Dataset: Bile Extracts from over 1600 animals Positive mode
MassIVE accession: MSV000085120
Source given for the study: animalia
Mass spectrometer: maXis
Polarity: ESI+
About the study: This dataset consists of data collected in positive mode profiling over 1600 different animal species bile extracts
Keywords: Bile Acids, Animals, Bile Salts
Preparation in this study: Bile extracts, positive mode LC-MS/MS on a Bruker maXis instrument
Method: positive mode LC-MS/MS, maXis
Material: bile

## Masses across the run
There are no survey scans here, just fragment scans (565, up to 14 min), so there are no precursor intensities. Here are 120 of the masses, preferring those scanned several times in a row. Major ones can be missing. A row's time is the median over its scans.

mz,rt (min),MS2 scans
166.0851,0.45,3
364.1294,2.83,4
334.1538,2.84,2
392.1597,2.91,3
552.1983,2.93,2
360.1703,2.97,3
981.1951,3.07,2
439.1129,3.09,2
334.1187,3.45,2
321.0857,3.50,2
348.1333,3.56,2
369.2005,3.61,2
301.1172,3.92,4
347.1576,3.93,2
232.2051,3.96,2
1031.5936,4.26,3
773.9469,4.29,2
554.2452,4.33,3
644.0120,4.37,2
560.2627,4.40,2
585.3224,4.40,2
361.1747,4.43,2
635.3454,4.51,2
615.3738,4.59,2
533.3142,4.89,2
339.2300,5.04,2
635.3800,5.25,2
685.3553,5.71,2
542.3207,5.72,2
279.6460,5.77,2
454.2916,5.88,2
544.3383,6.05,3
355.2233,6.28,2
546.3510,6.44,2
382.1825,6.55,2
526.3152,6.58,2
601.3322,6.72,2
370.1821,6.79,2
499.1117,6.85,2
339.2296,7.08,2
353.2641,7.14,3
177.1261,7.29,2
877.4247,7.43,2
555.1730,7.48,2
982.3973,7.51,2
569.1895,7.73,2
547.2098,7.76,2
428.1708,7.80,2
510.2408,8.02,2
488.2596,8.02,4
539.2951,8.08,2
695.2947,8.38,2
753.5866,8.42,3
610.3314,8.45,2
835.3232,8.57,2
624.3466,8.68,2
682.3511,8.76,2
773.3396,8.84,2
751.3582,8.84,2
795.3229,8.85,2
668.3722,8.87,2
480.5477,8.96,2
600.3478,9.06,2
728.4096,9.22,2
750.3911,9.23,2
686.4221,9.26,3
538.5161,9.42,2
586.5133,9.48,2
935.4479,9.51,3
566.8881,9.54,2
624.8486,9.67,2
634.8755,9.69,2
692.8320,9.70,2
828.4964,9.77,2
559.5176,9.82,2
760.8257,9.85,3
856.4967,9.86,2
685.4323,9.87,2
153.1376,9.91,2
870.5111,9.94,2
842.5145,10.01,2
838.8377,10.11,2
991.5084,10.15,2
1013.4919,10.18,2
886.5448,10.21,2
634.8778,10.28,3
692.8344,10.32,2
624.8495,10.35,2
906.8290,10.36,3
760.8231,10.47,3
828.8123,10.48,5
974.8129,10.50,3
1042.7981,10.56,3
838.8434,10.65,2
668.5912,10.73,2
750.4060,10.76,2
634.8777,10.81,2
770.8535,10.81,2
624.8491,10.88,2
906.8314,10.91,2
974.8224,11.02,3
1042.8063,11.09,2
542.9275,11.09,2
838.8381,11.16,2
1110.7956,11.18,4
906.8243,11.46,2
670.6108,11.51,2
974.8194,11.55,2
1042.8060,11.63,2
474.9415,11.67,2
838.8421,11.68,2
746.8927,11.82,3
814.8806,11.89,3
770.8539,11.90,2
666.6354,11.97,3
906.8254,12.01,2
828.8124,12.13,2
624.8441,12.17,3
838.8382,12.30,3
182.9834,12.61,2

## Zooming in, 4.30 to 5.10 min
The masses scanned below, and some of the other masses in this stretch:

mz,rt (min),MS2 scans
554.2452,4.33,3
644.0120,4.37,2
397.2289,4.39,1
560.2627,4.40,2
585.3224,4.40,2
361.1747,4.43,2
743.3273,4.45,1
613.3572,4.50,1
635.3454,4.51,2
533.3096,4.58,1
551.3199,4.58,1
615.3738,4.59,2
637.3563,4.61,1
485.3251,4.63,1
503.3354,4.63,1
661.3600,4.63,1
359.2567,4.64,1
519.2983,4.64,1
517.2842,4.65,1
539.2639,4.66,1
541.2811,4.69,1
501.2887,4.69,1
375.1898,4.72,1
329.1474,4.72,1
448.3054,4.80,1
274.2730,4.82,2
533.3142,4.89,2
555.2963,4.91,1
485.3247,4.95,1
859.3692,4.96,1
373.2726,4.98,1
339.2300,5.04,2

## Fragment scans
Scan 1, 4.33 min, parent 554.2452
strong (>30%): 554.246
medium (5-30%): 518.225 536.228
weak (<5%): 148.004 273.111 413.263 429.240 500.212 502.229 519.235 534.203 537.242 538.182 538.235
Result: Ion formula probably C29H36N3O8+. This scan alone may not settle the call.

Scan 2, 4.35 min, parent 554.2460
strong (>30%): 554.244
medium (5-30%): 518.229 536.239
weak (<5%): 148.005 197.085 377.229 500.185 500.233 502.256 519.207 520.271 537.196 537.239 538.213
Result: Ion formula probably C29H36N3O8+. This scan alone may not settle the call.

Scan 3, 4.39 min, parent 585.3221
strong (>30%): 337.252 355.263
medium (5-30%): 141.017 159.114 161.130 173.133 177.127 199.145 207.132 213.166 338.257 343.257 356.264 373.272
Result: Ion formula probably C30H49O11+. This scan alone may not settle the call. Confidence 0.72.
Peak assignments: m/z 373.272 C24H37O3+; m/z 355.263 C24H35O2+; m/z 177.127 C12H17O+; m/z 173.133 C13H17+; m/z 141.017 C6H5O4+

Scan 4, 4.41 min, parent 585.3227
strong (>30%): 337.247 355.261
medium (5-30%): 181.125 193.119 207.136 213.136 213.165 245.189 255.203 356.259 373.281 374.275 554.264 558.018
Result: Ion formula probably C30H49O11+. This scan alone may not settle the call.

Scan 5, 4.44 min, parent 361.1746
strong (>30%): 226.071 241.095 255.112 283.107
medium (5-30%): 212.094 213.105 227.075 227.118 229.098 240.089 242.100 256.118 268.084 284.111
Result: C19H25N2O5+; most likely C19H24N2O5 as [M+H]+. No structure assigned. Confidence 0.92.
Peak assignments: m/z 283.107 C16H15N2O3+; m/z 255.112 C15H15N2O2+; m/z 241.095 C14H13N2O2+; m/z 240.089 C14H12N2O2+•; m/z 227.118 C14H15N2O+; m/z 226.071 C10H12NO5+

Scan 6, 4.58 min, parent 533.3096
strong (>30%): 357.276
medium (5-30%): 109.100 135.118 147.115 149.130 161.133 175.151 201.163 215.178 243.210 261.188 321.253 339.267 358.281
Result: Ion formula probably C27H49O8S+. This scan alone may not settle the call. Confidence 0.70.
Peak assignments: m/z 357.276 C24H37O2+; m/z 339.267 C24H35O+; m/z 261.188 C14H29O2S+; m/z 243.210 C18H27+; m/z 215.178 C16H23+; m/z 201.163 C15H21+; m/z 175.151 C10H23S+; m/z 161.133 C12H17+

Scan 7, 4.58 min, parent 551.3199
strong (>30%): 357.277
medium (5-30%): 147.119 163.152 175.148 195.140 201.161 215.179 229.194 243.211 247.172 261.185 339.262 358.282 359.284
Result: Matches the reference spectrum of 23-carboxy-7-hydroxy-24-norcholan-3-yl b-D-glucopyranosiduronic acid. Formula C30H48O10, ion [M+H-H2O]+, structure CC(CCC(=O)O)C1CCC2C3C(O)CC4CC(OC5OC(C(=O)O)C(O)C(O)C5O)CCC4(C)C3CCC12C. The isomer CC(CCC(=O)O)C1CCC2C3CCC4CC(OC5OC(C(=O)O)C(O)C(O)C5O)CCC4(C)C3CC(O)C12C fits about as well.
Peak assignments: m/z 357.277 C24H37O2+; m/z 261.185 C17H25O2+; m/z 229.194 C17H25+; m/z 215.179 C16H23+; m/z 175.148 C13H19+

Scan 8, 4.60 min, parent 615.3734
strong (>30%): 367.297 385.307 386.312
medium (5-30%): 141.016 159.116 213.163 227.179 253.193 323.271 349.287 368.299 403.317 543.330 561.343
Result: C32H55O11+; most likely C32H54O11 as [M+H]+. No structure assigned. Confidence 0.92.
Peak assignments: m/z 561.343 C32H49O8+; m/z 543.330 C32H47O7+; m/z 403.317 C26H43O3+; m/z 385.307 C26H41O2+; m/z 323.271 C24H35+; m/z 253.193 C19H25+; m/z 227.179 C17H23+; m/z 213.163 C16H21+; m/z 159.116 C12H15+

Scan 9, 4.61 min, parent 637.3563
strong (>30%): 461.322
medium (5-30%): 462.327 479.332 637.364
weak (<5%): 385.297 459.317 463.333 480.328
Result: Appears at about the same time as scan 8, and together they fit one molecule, C32H54O11, as [M+H]+ there and [M+Na]+ here. So this ion is probably C32H54NaO11+.
Peak assignments: m/z 479.332 C26H48NaO6+; m/z 461.322 C26H46NaO5+

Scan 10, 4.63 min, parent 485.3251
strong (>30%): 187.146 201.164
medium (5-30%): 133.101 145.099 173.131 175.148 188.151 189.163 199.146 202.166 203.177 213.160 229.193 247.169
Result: C30H45O5+; most likely C30H44O5 as [M+H]+. No structure assigned. Confidence 0.76.
Peak assignments: m/z 247.169 C16H23O2+; m/z 201.164 C15H21+; m/z 189.163 C14H21+; m/z 175.148 C13H19+; m/z 133.101 C10H13+

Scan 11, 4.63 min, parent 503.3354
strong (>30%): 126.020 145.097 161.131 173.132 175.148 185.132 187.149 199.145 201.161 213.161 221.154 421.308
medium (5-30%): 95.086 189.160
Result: Ion formula probably C30H47O6+. Another ion of the same compound would help confirm this.

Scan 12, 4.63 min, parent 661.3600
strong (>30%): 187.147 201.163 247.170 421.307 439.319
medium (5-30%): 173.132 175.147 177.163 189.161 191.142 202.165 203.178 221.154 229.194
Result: By mass alone: 173.132 C13H17+.

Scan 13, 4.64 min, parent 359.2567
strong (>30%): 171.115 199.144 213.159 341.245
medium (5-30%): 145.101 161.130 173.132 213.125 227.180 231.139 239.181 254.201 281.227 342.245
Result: The ion is C23H35O3+. Another ion of the same compound would help confirm this. Much of the strong signal is not assigned to this ion.

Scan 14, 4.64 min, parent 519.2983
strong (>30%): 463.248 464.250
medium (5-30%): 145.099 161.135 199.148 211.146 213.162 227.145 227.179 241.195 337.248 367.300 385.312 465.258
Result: Ion formula probably C26H47O8S+.

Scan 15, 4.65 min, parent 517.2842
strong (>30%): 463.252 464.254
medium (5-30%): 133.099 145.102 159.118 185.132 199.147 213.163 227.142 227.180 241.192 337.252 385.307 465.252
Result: Tentatively CC(CCC(=O)OCCS(=O)(=O)O)C1CCC2C3C(O)CC4CC(O)CCC4(C)C3CC(O)C12C (C26H44O8S, [M+H]+). Confidence 0.60.
Possible structures for C26H44O8S [M+H]+ (probability): CC(CCC(=O)OCCS(=O)(=O)O)C1CCC2C3C(O)CC4CC(O)CCC4(C)C3CC(O)C12C (60%); not listed (40%)
Peak assignments: m/z 465.252 C22H41O8S+; m/z 463.252 C26H39O5S+; m/z 337.252 C24H33O+; m/z 227.180 C17H23+; m/z 227.142 C16H19O+; m/z 213.163 C16H21+; m/z 199.147 C15H19+; m/z 185.132 C14H17+

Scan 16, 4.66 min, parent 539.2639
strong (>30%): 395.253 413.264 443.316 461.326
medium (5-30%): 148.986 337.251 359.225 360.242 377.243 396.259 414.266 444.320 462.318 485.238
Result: Ion formula probably C26H44NaO8S+. This scan alone may not settle the call.

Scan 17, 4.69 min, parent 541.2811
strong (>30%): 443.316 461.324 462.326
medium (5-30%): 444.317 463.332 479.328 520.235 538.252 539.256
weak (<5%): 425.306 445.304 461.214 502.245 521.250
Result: [M+Na]+ of C26H46O8S; probably CC(CCC(CCO)OS(=O)(=O)O)C1CCC2C3C(O)CC4CC(O)CCC4(C)C3CC(O)C12C or a near isomer.

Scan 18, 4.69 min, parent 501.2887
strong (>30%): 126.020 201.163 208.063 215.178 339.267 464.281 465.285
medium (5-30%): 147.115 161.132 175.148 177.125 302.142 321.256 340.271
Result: Ion formula probably C26H45O7S+. Another ion of the same compound would help confirm this.

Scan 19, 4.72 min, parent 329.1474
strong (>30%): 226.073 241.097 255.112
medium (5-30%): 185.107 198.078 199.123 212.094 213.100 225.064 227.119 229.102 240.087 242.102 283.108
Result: C18H21N2O4+; most likely C18H20N2O4 as [M+H]+. No structure assigned. Confidence 0.88.
Peak assignments: m/z 283.108 C16H15N2O3+; m/z 255.112 C15H15N2O2+; m/z 241.097 C14H13N2O2+; m/z 240.087 C14H12N2O2+•; m/z 226.073 C13H10N2O2+•; m/z 213.100 C10H15NO4+•; m/z 212.094 C13H12N2O+•; m/z 199.123 C13H15N2+; m/z 198.078 C12H10N2O+•; m/z 185.107 C12H13N2+

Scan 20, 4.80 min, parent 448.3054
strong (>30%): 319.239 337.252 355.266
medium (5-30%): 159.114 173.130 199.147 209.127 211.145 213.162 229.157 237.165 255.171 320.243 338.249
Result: The ion is C26H42NO5+. This scan alone may not settle the call.

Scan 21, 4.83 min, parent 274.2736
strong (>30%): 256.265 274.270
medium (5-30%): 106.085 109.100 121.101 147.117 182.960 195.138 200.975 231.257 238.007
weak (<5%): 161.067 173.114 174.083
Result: Unassigned.

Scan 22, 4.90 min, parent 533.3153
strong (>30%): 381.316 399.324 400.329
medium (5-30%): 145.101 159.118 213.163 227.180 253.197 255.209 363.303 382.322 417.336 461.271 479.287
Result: [M+H]+ of C27H48O8S; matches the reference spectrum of CC(CCCC(C)(O)COS(=O)(=O)O)C1CCC2C3C(O)CC4CC(O)CCC4(C)C3CC(O)C12C.
Peak assignments: m/z 461.271 C27H41O4S+; m/z 417.336 C24H49O3S+; m/z 381.316 C24H45OS+; m/z 255.209 C19H27+; m/z 253.197 C16H29S+; m/z 227.180 C17H23+; m/z 213.163 C16H21+; m/z 145.101 C11H13+

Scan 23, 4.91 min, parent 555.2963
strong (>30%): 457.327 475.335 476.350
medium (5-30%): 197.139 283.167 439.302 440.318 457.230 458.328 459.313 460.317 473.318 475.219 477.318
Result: Comes out with scan 22, and the two masses fit one molecule, C27H48O8S, as [M+H]+ there and [M+Na]+ here. That would make the ion C27H48NaO8S+.

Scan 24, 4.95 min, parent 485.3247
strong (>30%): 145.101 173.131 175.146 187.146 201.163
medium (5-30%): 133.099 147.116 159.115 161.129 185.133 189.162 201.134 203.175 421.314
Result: Ion formula probably C28H46NaO5+. Another ion of the same compound would help confirm this. Confidence 0.58.
Peak assignments: m/z 201.163 C15H21+; m/z 185.133 C14H17+; m/z 173.131 C13H17+; m/z 147.116 C11H15+; m/z 145.101 C11H13+

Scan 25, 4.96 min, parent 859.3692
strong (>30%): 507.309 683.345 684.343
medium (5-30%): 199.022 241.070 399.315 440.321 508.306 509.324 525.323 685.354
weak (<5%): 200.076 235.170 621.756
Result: C42H60NaO17+; most likely C42H60O17 as [M+Na]+. No structure assigned. Confidence 0.76.
Peak assignments: m/z 684.343 C36H53NaO11+•; m/z 525.323 C25H49O11+; m/z 241.070 C11H13O6+; m/z 199.022 C8H7O6+

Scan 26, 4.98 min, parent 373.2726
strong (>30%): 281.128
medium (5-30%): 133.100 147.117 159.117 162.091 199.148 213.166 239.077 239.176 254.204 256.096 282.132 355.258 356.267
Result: The ion is C24H37O3+. Much of the strong signal is not assigned to this ion.

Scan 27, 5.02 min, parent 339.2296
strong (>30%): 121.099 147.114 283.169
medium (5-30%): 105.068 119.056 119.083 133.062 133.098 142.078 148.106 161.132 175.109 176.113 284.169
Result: Ion formula probably C21H32NaO2+. Another ion of the same compound would help confirm this. Confidence 0.67.
Peak assignments: m/z 175.109 C10H16NaO+; m/z 161.132 C12H17+; m/z 133.062 C7H10NaO+

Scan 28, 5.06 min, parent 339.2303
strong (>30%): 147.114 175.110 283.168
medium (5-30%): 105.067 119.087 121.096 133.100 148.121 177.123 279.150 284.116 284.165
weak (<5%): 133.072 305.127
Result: Neutral losses: C4H8 to 283.168. By mass alone: 133.100 C10H13+, 121.096 C4H13N2O2+.

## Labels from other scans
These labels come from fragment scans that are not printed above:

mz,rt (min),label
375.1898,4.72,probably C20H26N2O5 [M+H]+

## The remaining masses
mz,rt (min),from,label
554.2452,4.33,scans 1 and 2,tentatively C29H36N3O8+
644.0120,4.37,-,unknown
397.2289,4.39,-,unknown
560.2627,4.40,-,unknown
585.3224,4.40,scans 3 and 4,tentatively C30H49O11+
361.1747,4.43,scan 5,probably C19H24N2O5 [M+H]+
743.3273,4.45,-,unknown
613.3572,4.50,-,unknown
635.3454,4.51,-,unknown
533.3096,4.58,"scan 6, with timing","tentatively C27H49O8S+, though it may just be [M+H-2H2O]+ of the molecule that gives 551.3199 (C30H48O10)"
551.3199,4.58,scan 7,"putatively 23-carboxy-7-hydroxy-24-norcholan-3-yl b-D-glucopyranosiduronic acid or an isomer, C30H48O10 [M+H-H2O]+"
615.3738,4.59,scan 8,probably C32H54O11 [M+H]+
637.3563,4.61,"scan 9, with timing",probably [M+Na]+ of the molecule that gives 615.3738 (C32H54O11)
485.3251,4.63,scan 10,probably C30H44O5 [M+H]+
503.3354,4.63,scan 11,tentatively C30H47O6+
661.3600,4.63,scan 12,unknown
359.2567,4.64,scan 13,probably C23H35O3+ (the spectrum may be mixed)
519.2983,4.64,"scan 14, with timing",probably [M+H]+ of the molecule that gives 541.2811 (C26H46O8S)
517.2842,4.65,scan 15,"tentatively CC(CCC(=O)OCCS(=O)(=O)O)C1CCC2C3C(O)CC4CC(O)CCC4(C)C3CC(O)C12C, C26H44O8S [M+H]+"
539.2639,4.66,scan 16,tentatively C26H44NaO8S+
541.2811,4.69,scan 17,"likely CC(CCC(CCO)OS(=O)(=O)O)C1CCC2C3C(O)CC4CC(O)CCC4(C)C3CC(O)C12C or an isomer, C26H46O8S [M+Na]+"
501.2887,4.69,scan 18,tentatively C26H45O7S+
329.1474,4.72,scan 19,probably C18H20N2O4 [M+H]+
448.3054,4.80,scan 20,probably C26H42NO5+
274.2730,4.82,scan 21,unknown
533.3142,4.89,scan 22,"putatively CC(CCCC(C)(O)COS(=O)(=O)O)C1CCC2C3C(O)CC4CC(O)CCC4(C)C3CC(O)C12C, C27H48O8S [M+H]+"
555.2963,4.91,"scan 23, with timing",probably [M+Na]+ of the molecule that gives 533.3142 (C27H48O8S)
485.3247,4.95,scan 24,tentatively C28H46NaO5+
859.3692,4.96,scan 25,probably C42H60O17 [M+Na]+
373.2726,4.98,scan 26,probably C24H37O3+ (the spectrum may be mixed)
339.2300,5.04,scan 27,tentatively C21H32NaO2+

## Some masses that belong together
- At 4.59 min, 2 masses probably come from one molecule, C32H54O11: 615.3738 [M+H]+ and 637.3563 [M+Na]+.
- At 4.69 min, 2 masses probably come from one molecule, likely CC(CCC(CCO)OS(=O)(=O)O)C1CCC2C3C(O)CC4CC(O)CCC4(C)C3CC(O)C12C or an isomer (C26H46O8S): 541.2811 [M+Na]+ and 519.2983 [M+H]+.
- At 4.89 min, 2 masses probably come from one molecule, putatively CC(CCCC(C)(O)COS(=O)(=O)O)C1CCC2C3C(O)CC4CC(O)CCC4(C)C3CC(O)C12C (C27H48O8S): 533.3142 [M+H]+ and 555.2963 [M+Na]+.